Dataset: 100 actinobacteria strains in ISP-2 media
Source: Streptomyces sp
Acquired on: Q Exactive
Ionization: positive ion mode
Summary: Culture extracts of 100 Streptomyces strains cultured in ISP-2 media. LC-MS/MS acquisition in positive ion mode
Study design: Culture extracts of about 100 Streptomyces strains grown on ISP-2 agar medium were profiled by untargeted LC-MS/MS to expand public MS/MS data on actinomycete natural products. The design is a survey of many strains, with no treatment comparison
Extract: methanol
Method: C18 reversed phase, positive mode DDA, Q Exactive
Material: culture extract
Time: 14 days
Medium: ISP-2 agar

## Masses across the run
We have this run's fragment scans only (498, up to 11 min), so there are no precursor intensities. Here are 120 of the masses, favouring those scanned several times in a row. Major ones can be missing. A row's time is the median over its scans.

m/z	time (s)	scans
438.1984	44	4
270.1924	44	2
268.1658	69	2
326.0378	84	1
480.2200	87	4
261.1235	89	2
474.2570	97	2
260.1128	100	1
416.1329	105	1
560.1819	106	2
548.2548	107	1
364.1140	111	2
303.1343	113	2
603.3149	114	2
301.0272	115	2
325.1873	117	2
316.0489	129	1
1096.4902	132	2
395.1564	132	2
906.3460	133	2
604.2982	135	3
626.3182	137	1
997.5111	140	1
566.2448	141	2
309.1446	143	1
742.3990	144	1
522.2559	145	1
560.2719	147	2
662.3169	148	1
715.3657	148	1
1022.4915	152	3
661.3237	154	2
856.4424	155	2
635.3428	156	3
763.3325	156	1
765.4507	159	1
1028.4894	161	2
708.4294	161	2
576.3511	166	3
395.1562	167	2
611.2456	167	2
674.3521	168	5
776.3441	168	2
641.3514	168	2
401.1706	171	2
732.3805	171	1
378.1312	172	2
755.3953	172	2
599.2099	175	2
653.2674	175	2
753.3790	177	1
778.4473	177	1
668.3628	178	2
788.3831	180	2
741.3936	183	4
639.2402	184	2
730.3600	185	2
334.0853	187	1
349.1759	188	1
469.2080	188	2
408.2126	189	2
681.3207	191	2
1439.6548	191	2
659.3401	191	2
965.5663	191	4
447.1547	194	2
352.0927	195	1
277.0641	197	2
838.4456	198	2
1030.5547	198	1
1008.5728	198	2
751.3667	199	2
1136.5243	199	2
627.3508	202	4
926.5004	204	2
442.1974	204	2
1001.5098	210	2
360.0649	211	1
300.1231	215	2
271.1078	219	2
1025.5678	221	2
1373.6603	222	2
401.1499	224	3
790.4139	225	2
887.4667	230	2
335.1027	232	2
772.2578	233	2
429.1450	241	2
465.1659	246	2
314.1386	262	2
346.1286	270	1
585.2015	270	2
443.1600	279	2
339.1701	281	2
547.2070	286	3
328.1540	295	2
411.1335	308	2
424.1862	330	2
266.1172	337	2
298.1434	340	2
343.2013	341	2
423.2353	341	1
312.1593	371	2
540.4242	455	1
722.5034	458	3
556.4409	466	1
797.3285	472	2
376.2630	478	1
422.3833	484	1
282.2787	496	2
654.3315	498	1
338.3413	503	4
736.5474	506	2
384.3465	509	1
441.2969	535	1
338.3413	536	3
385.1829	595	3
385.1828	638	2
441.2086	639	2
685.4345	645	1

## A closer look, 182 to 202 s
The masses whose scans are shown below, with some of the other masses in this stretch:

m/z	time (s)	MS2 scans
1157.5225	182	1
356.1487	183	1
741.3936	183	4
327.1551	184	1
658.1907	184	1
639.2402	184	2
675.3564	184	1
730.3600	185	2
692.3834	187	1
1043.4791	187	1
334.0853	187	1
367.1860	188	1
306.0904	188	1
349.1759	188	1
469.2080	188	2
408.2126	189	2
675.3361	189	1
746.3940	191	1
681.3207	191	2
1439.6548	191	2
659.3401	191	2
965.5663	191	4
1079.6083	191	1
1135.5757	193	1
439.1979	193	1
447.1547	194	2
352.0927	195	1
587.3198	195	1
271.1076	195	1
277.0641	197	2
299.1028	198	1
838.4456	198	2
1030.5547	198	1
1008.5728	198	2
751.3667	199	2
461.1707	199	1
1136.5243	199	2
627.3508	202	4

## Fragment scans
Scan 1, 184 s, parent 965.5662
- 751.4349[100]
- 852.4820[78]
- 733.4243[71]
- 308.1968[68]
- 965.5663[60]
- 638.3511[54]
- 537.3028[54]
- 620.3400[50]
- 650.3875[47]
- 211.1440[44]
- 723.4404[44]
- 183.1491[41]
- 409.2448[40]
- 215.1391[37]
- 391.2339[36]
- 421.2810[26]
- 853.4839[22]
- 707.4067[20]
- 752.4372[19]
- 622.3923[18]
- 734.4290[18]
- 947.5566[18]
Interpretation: [M+H]+ of C45H76N10O13; a weak lead is CCC(C)C(N)C(=O)N1CCCC1C(=O)N1CCCC1C(=O)NC(CC(C)C)C(=O)NC(C(=O)NC(CCC(N)=O)C(=O)NC(C(=O)N1CCCC1C(=O)NC(C(=O)O)C(C)C)C(C)O)C(C)O or something close to it. Class: Polypeptides.
Peak assignments: 183.1491: C10H19N2O+; 211.1440: C11H19N2O2+; 215.1391: C10H19N2O3+; 308.1968: C16H26N3O3+; 947.5566: C45H75N10O12+; 965.5663: C45H77N10O13+ (precursor)

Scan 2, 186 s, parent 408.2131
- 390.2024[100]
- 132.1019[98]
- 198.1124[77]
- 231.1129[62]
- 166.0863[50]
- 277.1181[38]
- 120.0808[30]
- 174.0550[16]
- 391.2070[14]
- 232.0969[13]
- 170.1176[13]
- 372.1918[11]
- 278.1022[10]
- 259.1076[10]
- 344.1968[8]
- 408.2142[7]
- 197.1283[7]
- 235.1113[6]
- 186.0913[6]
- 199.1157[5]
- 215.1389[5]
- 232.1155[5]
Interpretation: Likely formula C20H29N3O6 ([M+H]+, ion C20H30N3O6+).
Peak assignments: 120.0808: C8H10N+; 132.1019: C6H14NO2+; 166.0863: C9H12NO2+; 170.1176: C9H16NO2+; 174.0550: C10H8NO2+; 186.0913: C12H12NO+; 197.1283: C10H17N2O2+; 198.1124: C10H16NO3+; 215.1389: C10H19N2O3+; 231.1129: C13H15N2O2+; 232.0969: C13H14NO3+; 235.1113: C17H15O+; 259.1076: C14H15N2O3+; 277.1181: C14H17N2O4+; 278.1022: C14H16NO5+; 344.1968: C19H26N3O3+; 372.1918: C20H26N3O4+; 390.2024: C20H28N3O5+; 408.2142: C20H30N3O6+ (precursor)
Candidates for C20H29N3O6 [M+H]+, with the chance of each: CC(C)CC(NC(=O)CCC(N)C(=O)NC(Cc1ccccc1)C(=O)O)C(=O)O (in silico): 0.09; CCC(C)C(NC(=O)CCC(N)C(=O)O)C(=O)NC(Cc1ccccc1)C(=O)O: 0.06; none of these: 0.85

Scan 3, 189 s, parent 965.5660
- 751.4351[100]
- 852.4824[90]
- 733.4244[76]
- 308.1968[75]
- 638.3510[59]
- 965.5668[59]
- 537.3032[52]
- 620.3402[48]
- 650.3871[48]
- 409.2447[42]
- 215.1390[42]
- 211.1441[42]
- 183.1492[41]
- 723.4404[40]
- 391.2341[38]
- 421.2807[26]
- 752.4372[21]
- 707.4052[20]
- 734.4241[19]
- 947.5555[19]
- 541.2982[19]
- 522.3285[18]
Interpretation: Likely formula C45H76N10O13 ([M+H]+, ion C45H77N10O13+).
Peak assignments: 183.1492: C10H19N2O+; 211.1441: C11H19N2O2+; 215.1390: C10H19N2O3+; 308.1968: C16H26N3O3+; 947.5555: C45H75N10O12+; 965.5668: C45H77N10O13+ (precursor)
Candidates for C45H76N10O13 [M+H]+, with the chance of each: CCC(C)C(N)C(=O)N1CCCC1C(=O)N1CCCC1C(=O)NC(CC(C)C)C(=O)NC(C(=O)NC(CCC(N)=O)C(=O)NC(C(=O)N1CCCC1C(=O)NC(C(=O)O)C(C)C)C(C)O)C(C)O: 0.51; none of these: 0.49

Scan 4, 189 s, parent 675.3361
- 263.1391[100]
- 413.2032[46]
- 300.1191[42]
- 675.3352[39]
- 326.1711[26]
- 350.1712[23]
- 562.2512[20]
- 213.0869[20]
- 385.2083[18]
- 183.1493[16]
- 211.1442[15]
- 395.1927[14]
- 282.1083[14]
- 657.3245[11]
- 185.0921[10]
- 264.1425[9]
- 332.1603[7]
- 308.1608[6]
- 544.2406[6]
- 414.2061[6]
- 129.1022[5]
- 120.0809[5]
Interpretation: Likely formula C32H46N6O10 ([M+H]+, ion C32H47N6O10+).
Peak assignments: 120.0809: C8H10N+; 183.1493: C10H19N2O+; 185.0921: C8H13N2O3+; 211.1442: C11H19N2O2+; 213.0869: C9H13N2O4+; 263.1391: C14H19N2O3+; 282.1083: C12H16N3O5+; 300.1191: C12H18N3O6+; 308.1608: C15H22N3O4+; 326.1711: C15H24N3O5+; 332.1603: C17H22N3O4+; 350.1712: C17H24N3O5+; 413.2032: C18H29N4O7+; 544.2406: C26H34N5O8+; 562.2512: C26H36N5O9+; 657.3245: C32H45N6O9+; 675.3352: C32H47N6O10+ (precursor)

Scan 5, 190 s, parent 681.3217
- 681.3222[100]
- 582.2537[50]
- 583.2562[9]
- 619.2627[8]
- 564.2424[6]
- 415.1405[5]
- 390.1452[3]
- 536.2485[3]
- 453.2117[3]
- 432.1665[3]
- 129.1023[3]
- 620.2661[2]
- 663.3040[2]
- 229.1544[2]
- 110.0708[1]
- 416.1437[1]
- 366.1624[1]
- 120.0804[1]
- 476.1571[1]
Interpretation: Likely formula C32H46N6O9 ([M+Na]+, ion C32H46N6NaO9+).
Peak assignments: 390.1452: C22H20N3O4+; 415.1405: C22H23O8+; 681.3222: C32H46N6NaO9+ (precursor)

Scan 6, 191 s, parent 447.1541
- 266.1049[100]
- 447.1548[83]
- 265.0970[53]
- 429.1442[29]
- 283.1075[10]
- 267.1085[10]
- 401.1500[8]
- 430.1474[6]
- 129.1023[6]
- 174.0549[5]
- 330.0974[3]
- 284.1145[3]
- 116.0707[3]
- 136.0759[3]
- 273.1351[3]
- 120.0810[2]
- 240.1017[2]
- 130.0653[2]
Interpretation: Likely formula C25H22N2O6 ([M+H]+, ion C25H23N2O6+).
Peak assignments: 174.0549: C10H8NO2+; 265.0970: C16H13N2O2+; 266.1049: C16H14N2O2+•; 283.1075: C16H15N2O3+; 401.1500: C24H21N2O4+; 429.1442: C25H21N2O5+; 447.1548: C25H23N2O6+ (precursor)

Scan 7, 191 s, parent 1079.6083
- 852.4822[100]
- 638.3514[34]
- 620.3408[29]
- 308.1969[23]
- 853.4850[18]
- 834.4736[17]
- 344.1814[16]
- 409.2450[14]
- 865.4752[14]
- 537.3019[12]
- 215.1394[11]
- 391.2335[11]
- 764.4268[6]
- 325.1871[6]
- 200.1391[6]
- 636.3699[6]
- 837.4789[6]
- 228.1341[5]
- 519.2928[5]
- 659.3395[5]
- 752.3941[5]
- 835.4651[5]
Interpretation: [M+H]+ of C49H82N12O15; a weak lead is CCC(C)C(NC(=O)C(N)CC(N)=O)C(=O)N1CCCC1C(=O)N1CCCC1C(=O)NC(CC(C)C)C(=O)NC(C(=O)NC(CCC(N)=O)C(=O)NC(C(=O)N1CCCC1C(=O)NC(C(=O)O)C(C)C)C(C)O)C(C)O or something close to it.
Peak assignments: 200.1391: C9H18N3O2+; 215.1394: C10H19N2O3+; 228.1341: C10H18N3O3+; 308.1969: C16H26N3O3+
Candidates for C49H82N12O15 [M+H]+, with the chance of each: CCC(C)C(NC(=O)C(N)CC(N)=O)C(=O)N1CCCC1C(=O)N1CCCC1C(=O)NC(CC(C)C)C(=O)NC(C(=O)NC(CCC(N)=O)C(=O)NC(C(=O)N1CCCC1C(=O)NC(C(=O)O)C(C)C)C(C)O)C(C)O: 0.23; none of these: 0.77

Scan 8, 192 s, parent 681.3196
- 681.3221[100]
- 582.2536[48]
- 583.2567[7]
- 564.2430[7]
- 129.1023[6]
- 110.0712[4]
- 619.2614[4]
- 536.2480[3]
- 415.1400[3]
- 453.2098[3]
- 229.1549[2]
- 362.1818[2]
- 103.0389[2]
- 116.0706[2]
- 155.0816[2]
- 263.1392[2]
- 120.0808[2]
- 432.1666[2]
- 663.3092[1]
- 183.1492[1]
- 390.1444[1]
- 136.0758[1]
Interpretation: Likely formula C32H46N6O9 ([M+Na]+, ion C32H46N6NaO9+).
Peak assignments: 103.0389: C4H7O3+; 110.0712: C5H8N3+; 116.0706: C5H10NO2+; 155.0816: C7H11N2O2+; 229.1549: C11H21N2O3+; 263.1392: C14H19N2O3+; 681.3221: C32H46N6NaO9+ (precursor)

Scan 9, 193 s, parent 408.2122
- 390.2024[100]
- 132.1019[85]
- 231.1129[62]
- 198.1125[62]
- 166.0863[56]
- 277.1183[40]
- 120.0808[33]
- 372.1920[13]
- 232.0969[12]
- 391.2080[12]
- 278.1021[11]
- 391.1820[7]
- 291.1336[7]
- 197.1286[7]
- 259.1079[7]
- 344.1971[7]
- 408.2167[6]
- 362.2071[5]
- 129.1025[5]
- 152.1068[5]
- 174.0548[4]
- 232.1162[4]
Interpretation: Likely formula C20H29N3O6 ([M+H]+, ion C20H30N3O6+). Class: Carboxylic acids and derivatives.
Peak assignments: 120.0808: C8H10N+; 132.1019: C6H14NO2+; 152.1068: C9H14NO+; 166.0863: C9H12NO2+; 174.0548: C10H8NO2+; 197.1286: C10H17N2O2+; 198.1125: C10H16NO3+; 231.1129: C13H15N2O2+; 232.0969: C13H14NO3+; 259.1079: C14H15N2O3+; 277.1183: C14H17N2O4+; 278.1021: C14H16NO5+; 291.1336: C15H19N2O4+; 344.1971: C19H26N3O3+; 362.2071: C19H28N3O4+; 372.1920: C20H26N3O4+; 390.2024: C20H28N3O5+; 408.2167: C20H30N3O6+ (precursor)
Candidates for C20H29N3O6 [M+H]+, with the chance of each: CC(C)CC(NC(=O)CCC(N)C(=O)NC(Cc1ccccc1)C(=O)O)C(=O)O (in silico): 0.09; CCC(C)C(NC(=O)CCC(N)C(=O)O)C(=O)NC(Cc1ccccc1)C(=O)O: 0.06; none of these: 0.85

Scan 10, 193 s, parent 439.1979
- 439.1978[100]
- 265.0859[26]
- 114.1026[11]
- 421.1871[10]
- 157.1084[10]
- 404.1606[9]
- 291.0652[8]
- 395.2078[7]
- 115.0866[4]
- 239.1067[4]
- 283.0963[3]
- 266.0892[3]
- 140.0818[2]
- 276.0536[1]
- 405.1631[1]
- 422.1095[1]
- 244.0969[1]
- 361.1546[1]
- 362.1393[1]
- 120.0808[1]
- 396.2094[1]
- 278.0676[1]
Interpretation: Likely formula C23H26N4O5 ([M+H]+, ion C23H27N4O5+).
Peak assignments: 114.1026: C5H12N3+; 115.0866: C5H11N2O+; 120.0808: C8H10N+; 140.0818: C6H10N3O+; 157.1084: C6H13N4O+; 239.1067: C16H15O2+; 244.0969: C14H14NO3+; 265.0859: C17H13O3+; 283.0963: C17H15O4+; 291.0652: C18H11O4+; 361.1546: C22H21N2O3+; 362.1393: C22H20NO4+; 395.2078: C22H27N4O3+; 404.1606: C23H22N3O4+; 421.1871: C23H25N4O4+; 439.1978: C23H27N4O5+ (precursor)
Candidates for C23H26N4O5 [M+H]+, with the chance of each: NC(N)=NCCCCNC(=O)C=Cc1ccc2c(c1)C(C(=O)O)C(c1ccc(O)cc1)O2: 0.09; NC(N)=NCCCCNC(=O)C1c2cc(C=CC(=O)O)ccc2OC1c1ccc(O)cc1: 0.09; N=C(N)NCCCCNC(=O)C1C(=Cc2ccc(O)cc2)C(=O)OC1c1ccc(O)cc1 (in silico): 0.03; none of these: 0.79

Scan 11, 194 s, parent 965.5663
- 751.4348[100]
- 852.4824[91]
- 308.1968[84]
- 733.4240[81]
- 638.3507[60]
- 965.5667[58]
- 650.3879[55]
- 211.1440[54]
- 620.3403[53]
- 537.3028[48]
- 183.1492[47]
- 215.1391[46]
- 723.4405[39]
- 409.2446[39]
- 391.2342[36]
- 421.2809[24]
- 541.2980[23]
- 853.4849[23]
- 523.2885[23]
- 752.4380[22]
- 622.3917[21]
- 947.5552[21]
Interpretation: Likely formula C45H76N10O13 ([M+H]+, ion C45H77N10O13+).
Peak assignments: 183.1492: C10H19N2O+; 211.1440: C11H19N2O2+; 215.1391: C10H19N2O3+; 308.1968: C16H26N3O3+; 947.5552: C45H75N10O12+; 965.5667: C45H77N10O13+ (precursor)
Candidates for C45H76N10O13 [M+H]+, with the chance of each: CCC(C)C(N)C(=O)N1CCCC1C(=O)N1CCCC1C(=O)NC(CC(C)C)C(=O)NC(C(=O)NC(CCC(N)=O)C(=O)NC(C(=O)N1CCCC1C(=O)NC(C(=O)O)C(C)C)C(C)O)C(C)O: 0.51; none of these: 0.49

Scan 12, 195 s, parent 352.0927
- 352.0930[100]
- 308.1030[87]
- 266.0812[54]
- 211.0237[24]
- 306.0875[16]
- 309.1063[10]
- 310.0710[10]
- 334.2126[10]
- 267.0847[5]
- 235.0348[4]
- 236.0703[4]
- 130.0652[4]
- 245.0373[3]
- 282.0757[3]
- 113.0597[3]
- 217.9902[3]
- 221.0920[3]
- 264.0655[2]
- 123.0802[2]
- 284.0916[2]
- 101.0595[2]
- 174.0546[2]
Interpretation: Losses from the precursor: CO2 to 308.1030, CH2O2 to 306.0875.

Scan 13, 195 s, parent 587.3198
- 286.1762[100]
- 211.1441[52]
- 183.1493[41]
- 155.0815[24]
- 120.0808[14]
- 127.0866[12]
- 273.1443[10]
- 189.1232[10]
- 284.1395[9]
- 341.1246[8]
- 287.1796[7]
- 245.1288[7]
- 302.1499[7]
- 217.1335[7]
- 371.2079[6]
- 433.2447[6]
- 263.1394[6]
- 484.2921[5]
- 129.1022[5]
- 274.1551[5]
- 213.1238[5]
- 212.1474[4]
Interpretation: Likely formula C29H42N6O7 ([M+H]+, ion C29H43N6O7+).
Peak assignments: 120.0808: C8H10N+; 127.0866: C6H11N2O+; 155.0815: C7H11N2O2+; 183.1493: C10H19N2O+; 189.1232: C8H17N2O3+; 211.1441: C11H19N2O2+; 213.1238: C10H17N2O3+; 217.1335: C13H17N2O+; 245.1288: C14H17N2O2+; 263.1394: C14H19N2O3+; 273.1443: C12H21N2O5+; 274.1551: C15H20N3O2+; 284.1395: C16H18N3O2+; 286.1762: C13H24N3O4+; 302.1499: C16H20N3O3+; 341.1246: C17H17N4O4+; 433.2447: C22H33N4O5+; 484.2921: C26H38N5O4+
Candidates for C29H42N6O7 [M+H]+, with the chance of each: CC(C)CC(NC(=O)C1CCCN1C(=O)C(Cc1ccccc1)NC(=O)C1CCCN1C(=O)CN)C(=O)NCC(=O)O (in silico): 0.13; CCC(C)C(NC(=O)C1CCCN1C(=O)C(Cc1ccccc1)NC(=O)C1CCCN1C(=O)CN)C(=O)NCC(=O)O (in silico): 0.06; none of these: 0.81

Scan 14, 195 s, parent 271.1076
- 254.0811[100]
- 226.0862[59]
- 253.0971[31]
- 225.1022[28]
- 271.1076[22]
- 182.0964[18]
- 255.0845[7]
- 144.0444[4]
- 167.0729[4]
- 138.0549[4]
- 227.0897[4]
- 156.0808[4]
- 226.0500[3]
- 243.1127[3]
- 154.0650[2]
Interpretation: The ion is C15H15N2O3+.
Peak assignments: 138.0549: C7H8NO2+; 144.0444: C9H6NO+; 182.0964: C13H12N+; 225.1022: C14H13N2O+; 226.0862: C14H12NO2+; 253.0971: C15H13N2O2+; 254.0811: C15H12NO3+; 271.1076: C15H15N2O3+ (precursor)

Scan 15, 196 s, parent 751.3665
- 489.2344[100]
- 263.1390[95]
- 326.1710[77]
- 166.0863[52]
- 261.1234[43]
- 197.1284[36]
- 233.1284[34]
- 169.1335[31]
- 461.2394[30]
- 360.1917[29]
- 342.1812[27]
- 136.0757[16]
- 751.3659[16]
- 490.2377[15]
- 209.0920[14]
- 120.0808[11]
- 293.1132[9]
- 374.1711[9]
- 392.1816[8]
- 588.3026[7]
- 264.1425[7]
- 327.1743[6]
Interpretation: [M+H]+ of C38H50N6O10; probably CC(C)C(NC(=O)C1CCCN1C(=O)C(N)Cc1ccc(O)cc1)C(=O)NC(CCC(=O)O)C(=O)N1CCCC1C(=O)NC(Cc1ccccc1)C(=O)O or a near isomer. Class: Carboxylic acids and derivatives.
Peak assignments: 120.0808: C8H10N+; 136.0757: C8H10NO+; 166.0863: C9H12NO2+; 169.1335: C9H17N2O+; 197.1284: C10H17N2O2+; 209.0920: C10H13N2O3+; 233.1284: C13H17N2O2+; 261.1234: C14H17N2O3+; 263.1390: C14H19N2O3+; 326.1710: C15H24N3O5+; 342.1812: C19H24N3O3+; 360.1917: C19H26N3O4+; 374.1711: C19H24N3O5+; 392.1816: C19H26N3O6+; 489.2344: C24H33N4O7+; 588.3026: C29H42N5O8+; 751.3659: C38H51N6O10+ (precursor)

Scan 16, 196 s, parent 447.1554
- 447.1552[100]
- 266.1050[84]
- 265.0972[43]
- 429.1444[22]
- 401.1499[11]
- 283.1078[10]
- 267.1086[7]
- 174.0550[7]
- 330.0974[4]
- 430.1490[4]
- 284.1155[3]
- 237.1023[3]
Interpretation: Likely formula C25H22N2O6 ([M+H]+, ion C25H23N2O6+).
Peak assignments: 174.0550: C10H8NO2+; 265.0972: C16H13N2O2+; 266.1050: C16H14N2O2+•; 283.1078: C16H15N2O3+; 330.0974: C17H16NO6+; 401.1499: C24H21N2O4+; 429.1444: C25H21N2O5+; 447.1552: C25H23N2O6+ (precursor)

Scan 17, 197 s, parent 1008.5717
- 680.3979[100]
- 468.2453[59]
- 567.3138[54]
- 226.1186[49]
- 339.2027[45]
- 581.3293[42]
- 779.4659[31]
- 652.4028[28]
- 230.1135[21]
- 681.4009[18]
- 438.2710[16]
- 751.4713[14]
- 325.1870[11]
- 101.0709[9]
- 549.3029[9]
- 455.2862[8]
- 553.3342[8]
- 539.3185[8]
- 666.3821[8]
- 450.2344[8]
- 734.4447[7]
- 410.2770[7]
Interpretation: [M+H]+ of C46H77N11O14; a weak lead is CCC(C)C(NC(=O)C(CCC(=O)O)NC(=O)C(CC(C)C)NC(=O)C(CCC(N)=O)NC(=O)C1CCCN1C(=O)C(N)C(C)C)C(=O)NC(C(=O)N1CCCC1C(=O)NC(CC(N)=O)C(=O)O)C(C)C or something close to it.
Peak assignments: 101.0709: C4H9N2O+; 226.1186: C10H16N3O3+; 230.1135: C9H16N3O4+
Candidates for C46H77N11O14 [M+H]+, with the chance of each: CCC(C)C(NC(=O)C(CCC(=O)O)NC(=O)C(CC(C)C)NC(=O)C(CCC(N)=O)NC(=O)C1CCCN1C(=O)C(N)C(C)C)C(=O)NC(C(=O)N1CCCC1C(=O)NC(CC(N)=O)C(=O)O)C(C)C: 0.26; none of these: 0.74

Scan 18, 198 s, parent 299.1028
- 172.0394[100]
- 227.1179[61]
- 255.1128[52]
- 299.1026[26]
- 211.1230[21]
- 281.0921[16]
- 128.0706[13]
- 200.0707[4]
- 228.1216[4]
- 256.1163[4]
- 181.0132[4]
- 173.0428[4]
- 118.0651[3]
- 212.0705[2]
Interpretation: Likely formula C16H14N2O4 ([M+H]+, ion C16H15N2O4+).
Peak assignments: 128.0706: C6H10NO2+; 172.0394: C10H6NO2+; 200.0707: C12H10NO2+; 211.1230: C14H15N2+; 227.1179: C14H15N2O+; 255.1128: C15H15N2O2+; 281.0921: C16H13N2O3+; 299.1026: C16H15N2O4+ (precursor)

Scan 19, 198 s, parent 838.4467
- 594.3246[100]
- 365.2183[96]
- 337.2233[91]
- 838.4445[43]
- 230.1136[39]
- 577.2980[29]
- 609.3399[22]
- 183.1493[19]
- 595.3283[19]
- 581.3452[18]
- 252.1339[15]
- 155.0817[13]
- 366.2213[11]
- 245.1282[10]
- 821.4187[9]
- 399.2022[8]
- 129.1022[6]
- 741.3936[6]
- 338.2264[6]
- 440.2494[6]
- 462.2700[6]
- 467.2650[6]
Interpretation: [M+H]+ of C41H59N9O10; a weak lead is CCC(C)C(NC(=O)C1CCCN1C(=O)CNC(=O)C1CCCN1C(=O)C(Cc1ccccc1)NC(=O)C1CCCN1)C(=O)N1CCCC1C(=O)NC(CC(N)=O)C(=O)O or something close to it.
Peak assignments: 155.0817: C7H11N2O2+; 183.1493: C10H19N2O+; 245.1282: C14H17N2O2+; 252.1339: C12H18N3O3+; 741.3936: C36H53N8O9+; 821.4187: C41H57N8O10+; 838.4445: C41H60N9O10+ (precursor)

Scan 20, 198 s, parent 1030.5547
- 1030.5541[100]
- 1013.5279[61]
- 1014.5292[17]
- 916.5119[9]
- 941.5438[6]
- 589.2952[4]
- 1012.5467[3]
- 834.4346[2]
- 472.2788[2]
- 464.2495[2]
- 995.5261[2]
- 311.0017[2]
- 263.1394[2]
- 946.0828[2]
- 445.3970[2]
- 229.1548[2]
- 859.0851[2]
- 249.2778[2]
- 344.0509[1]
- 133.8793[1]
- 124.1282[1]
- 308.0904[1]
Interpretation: Appears at about the same time as scan 17, and together they fit one molecule, C46H77N11O14, as [M+H]+ there and [M+Na]+ here. [M+Na]+ of C46H77N11O14; a weak lead is CCC(C)C(NC(=O)C(CCC(=O)O)NC(=O)C(CC(C)C)NC(=O)C(CCC(N)=O)NC(=O)C1CCCN1C(=O)C(N)C(C)C)C(=O)NC(C(=O)N1CCCC1C(=O)NC(CC(N)=O)C(=O)O)C(C)C or something close to it. This ion alone may not settle the call.
Peak assignments: 1012.5467: C46H75N11NaO13+; 1013.5279: C46H74N10NaO14+; 1030.5541: C46H77N11NaO14+ (precursor)

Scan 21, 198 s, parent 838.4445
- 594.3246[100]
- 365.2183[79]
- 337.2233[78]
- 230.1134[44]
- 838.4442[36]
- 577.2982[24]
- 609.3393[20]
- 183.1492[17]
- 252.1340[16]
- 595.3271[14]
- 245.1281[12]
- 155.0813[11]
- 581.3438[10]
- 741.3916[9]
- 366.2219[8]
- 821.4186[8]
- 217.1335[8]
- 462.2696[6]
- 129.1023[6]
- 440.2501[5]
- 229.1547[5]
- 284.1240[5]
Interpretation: [M+H]+ of C41H59N9O10; a weak lead is CCC(C)C(NC(=O)C1CCCN1C(=O)CNC(=O)C1CCCN1C(=O)C(Cc1ccccc1)NC(=O)C1CCCN1)C(=O)N1CCCC1C(=O)NC(CC(N)=O)C(=O)O or something close to it. Class: Peptidomimetics.
Peak assignments: 155.0813: C7H11N2O2+; 183.1492: C10H19N2O+; 217.1335: C13H17N2O+; 229.1547: C11H21N2O3+; 230.1134: C9H16N3O4+; 245.1281: C14H17N2O2+; 252.1340: C12H18N3O3+; 741.3916: C36H53N8O9+; 821.4186: C41H57N8O10+; 838.4442: C41H60N9O10+ (precursor)

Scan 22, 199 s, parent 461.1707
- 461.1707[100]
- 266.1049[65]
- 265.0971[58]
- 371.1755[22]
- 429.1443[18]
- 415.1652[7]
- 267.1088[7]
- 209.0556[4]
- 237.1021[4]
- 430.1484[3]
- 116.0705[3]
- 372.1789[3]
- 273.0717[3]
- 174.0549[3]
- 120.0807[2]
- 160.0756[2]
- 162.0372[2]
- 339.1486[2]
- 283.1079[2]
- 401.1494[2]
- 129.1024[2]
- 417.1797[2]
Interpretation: Ion formula probably C26H25N2O6+.
Peak assignments: 116.0705: C5H10NO2+; 209.0556: C9H9N2O4+; 237.1021: C15H13N2O+; 265.0971: C16H13N2O2+; 266.1049: C16H14N2O2+•; 371.1755: C24H23N2O2+; 415.1652: C25H23N2O4+; 429.1443: C25H21N2O5+; 461.1707: C26H25N2O6+ (precursor)

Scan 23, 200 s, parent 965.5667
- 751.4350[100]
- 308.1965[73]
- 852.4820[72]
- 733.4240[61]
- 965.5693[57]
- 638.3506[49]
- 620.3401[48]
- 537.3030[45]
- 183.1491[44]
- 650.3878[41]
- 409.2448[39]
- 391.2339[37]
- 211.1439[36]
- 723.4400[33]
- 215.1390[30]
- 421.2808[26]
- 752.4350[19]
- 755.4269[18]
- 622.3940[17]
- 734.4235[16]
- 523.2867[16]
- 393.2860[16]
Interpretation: [M+H]+ of C45H76N10O13; a weak lead is CCC(C)C(N)C(=O)N1CCCC1C(=O)N1CCCC1C(=O)NC(CC(C)C)C(=O)NC(C(=O)NC(CCC(N)=O)C(=O)NC(C(=O)N1CCCC1C(=O)NC(C(=O)O)C(C)C)C(C)O)C(C)O or something close to it. Class: Polypeptides.
Peak assignments: 183.1491: C10H19N2O+; 211.1439: C11H19N2O2+; 215.1390: C10H19N2O3+; 308.1965: C16H26N3O3+; 965.5693: C45H77N10O13+ (precursor)

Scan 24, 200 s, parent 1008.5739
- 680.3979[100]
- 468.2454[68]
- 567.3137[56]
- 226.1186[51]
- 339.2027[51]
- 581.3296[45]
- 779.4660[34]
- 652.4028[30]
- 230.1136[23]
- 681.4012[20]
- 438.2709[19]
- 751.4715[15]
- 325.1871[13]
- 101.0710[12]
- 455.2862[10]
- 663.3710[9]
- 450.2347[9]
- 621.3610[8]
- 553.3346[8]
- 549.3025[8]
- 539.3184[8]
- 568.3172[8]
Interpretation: [M+H]+ of C46H77N11O14; a weak lead is CCC(C)C(NC(=O)C(CCC(=O)O)NC(=O)C(CC(C)C)NC(=O)C(CCC(N)=O)NC(=O)C1CCCN1C(=O)C(N)C(C)C)C(=O)NC(C(=O)N1CCCC1C(=O)NC(CC(N)=O)C(=O)O)C(C)C or something close to it.
Peak assignments: 101.0710: C4H9N2O+; 226.1186: C10H16N3O3+; 230.1136: C9H16N3O4+
Candidates for C46H77N11O14 [M+H]+, with the chance of each: CCC(C)C(NC(=O)C(CCC(=O)O)NC(=O)C(CC(C)C)NC(=O)C(CCC(N)=O)NC(=O)C1CCCN1C(=O)C(N)C(C)C)C(=O)NC(C(=O)N1CCCC1C(=O)NC(CC(N)=O)C(=O)O)C(C)C: 0.26; none of these: 0.74

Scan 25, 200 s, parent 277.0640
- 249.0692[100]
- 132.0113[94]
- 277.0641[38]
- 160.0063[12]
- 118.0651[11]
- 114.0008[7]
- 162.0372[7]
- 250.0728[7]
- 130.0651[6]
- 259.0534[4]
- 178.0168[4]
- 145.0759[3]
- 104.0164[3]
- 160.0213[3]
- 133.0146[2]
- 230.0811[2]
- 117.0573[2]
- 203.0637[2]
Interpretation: Likely formula C13H12N2O3S ([M+H]+, ion C13H13N2O3S+).
Peak assignments: 114.0008: C4H4NOS+; 118.0651: C8H8N+; 130.0651: C9H8N+; 132.0113: C4H6NO2S+; 160.0063: C5H6NO3S+; 162.0372: C9H8NS+; 249.0692: C12H13N2O2S+; 277.0641: C13H13N2O3S+ (precursor)
Candidates for C13H12N2O3S [M+H]+, with the chance of each: O=C(O)C1CSC(c2c[nH]c3ccccc23)C(=O)N1 (in silico): 0.09; O=C(O)C1CSC(=O)C(c2c[nH]c3ccccc23)N1 (in silico): 0.04; none of these: 0.87

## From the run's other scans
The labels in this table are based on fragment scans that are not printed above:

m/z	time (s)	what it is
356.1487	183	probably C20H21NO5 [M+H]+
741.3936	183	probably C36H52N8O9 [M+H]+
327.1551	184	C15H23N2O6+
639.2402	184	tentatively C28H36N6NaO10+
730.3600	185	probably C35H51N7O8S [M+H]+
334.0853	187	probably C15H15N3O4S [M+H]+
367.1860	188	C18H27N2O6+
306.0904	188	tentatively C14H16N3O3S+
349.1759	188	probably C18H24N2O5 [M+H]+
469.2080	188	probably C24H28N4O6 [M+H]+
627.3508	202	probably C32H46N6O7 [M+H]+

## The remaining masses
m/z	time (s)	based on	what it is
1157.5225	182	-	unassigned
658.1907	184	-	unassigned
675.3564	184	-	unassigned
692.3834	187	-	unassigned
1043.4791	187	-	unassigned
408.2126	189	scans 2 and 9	probably C20H29N3O6 [M+H]+
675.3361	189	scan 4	probably C32H46N6O10 [M+H]+
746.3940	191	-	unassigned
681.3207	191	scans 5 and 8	probably C32H46N6O9 [M+Na]+
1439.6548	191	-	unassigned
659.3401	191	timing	probably [M+H]+ of the molecule that gives 681.3207 (C32H46N6O9)
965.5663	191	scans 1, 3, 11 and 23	tentatively CCC(C)C(N)C(=O)N1CCCC1C(=O)N1CCCC1C(=O)NC(CC(C)C)C(=O)NC(C(=O)NC(CCC(N)=O)C(=O)NC(C(=O)N1CCCC1C(=O)NC(C(=O)O)C(C)C)C(C)O)C(C)O or an isomer, C45H76N10O13 [M+H]+
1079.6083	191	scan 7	tentatively CCC(C)C(NC(=O)C(N)CC(N)=O)C(=O)N1CCCC1C(=O)N1CCCC1C(=O)NC(CC(C)C)C(=O)NC(C(=O)NC(CCC(N)=O)C(=O)NC(C(=O)N1CCCC1C(=O)NC(C(=O)O)C(C)C)C(C)O)C(C)O or an isomer, C49H82N12O15 [M+H]+
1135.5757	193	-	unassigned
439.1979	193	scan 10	probably C23H26N4O5 [M+H]+
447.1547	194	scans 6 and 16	probably C25H22N2O6 [M+H]+
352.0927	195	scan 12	unassigned
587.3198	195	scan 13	probably C29H42N6O7 [M+H]+
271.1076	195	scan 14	C15H15N2O3+
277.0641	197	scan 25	probably C13H12N2O3S [M+H]+
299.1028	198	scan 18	probably C16H14N2O4 [M+H]+
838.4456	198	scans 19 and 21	tentatively CCC(C)C(NC(=O)C1CCCN1C(=O)CNC(=O)C1CCCN1C(=O)C(Cc1ccccc1)NC(=O)C1CCCN1)C(=O)N1CCCC1C(=O)NC(CC(N)=O)C(=O)O or an isomer, C41H59N9O10 [M+H]+
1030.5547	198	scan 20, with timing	probably [M+Na]+ of the molecule that gives 1008.5728 (C46H77N11O14)
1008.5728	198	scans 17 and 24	tentatively CCC(C)C(NC(=O)C(CCC(=O)O)NC(=O)C(CC(C)C)NC(=O)C(CCC(N)=O)NC(=O)C1CCCN1C(=O)C(N)C(C)C)C(=O)NC(C(=O)N1CCCC1C(=O)NC(CC(N)=O)C(=O)O)C(C)C or an isomer, C46H77N11O14 [M+H]+
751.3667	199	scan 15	likely CC(C)C(NC(=O)C1CCCN1C(=O)C(N)Cc1ccc(O)cc1)C(=O)NC(CCC(=O)O)C(=O)N1CCCC1C(=O)NC(Cc1ccccc1)C(=O)O or an isomer, C38H50N6O10 [M+H]+
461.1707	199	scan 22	tentatively C26H25N2O6+
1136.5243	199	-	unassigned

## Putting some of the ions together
- At 191 s, 2 masses probably come from one molecule, C32H46N6O9: 681.3207 [M+Na]+ and 659.3401 [M+H]+.
- At 198 s, 2 masses probably come from one molecule, tentatively CCC(C)C(NC(=O)C(CCC(=O)O)NC(=O)C(CC(C)C)NC(=O)C(CCC(N)=O)NC(=O)C1CCCN1C(=O)C(N)C(C)C)C(=O)NC(C(=O)N1CCCC1C(=O)NC(CC(N)=O)C(=O)O)C(C)C or an isomer (C46H77N11O14): 1008.5728 [M+H]+ and 1030.5547 [M+Na]+.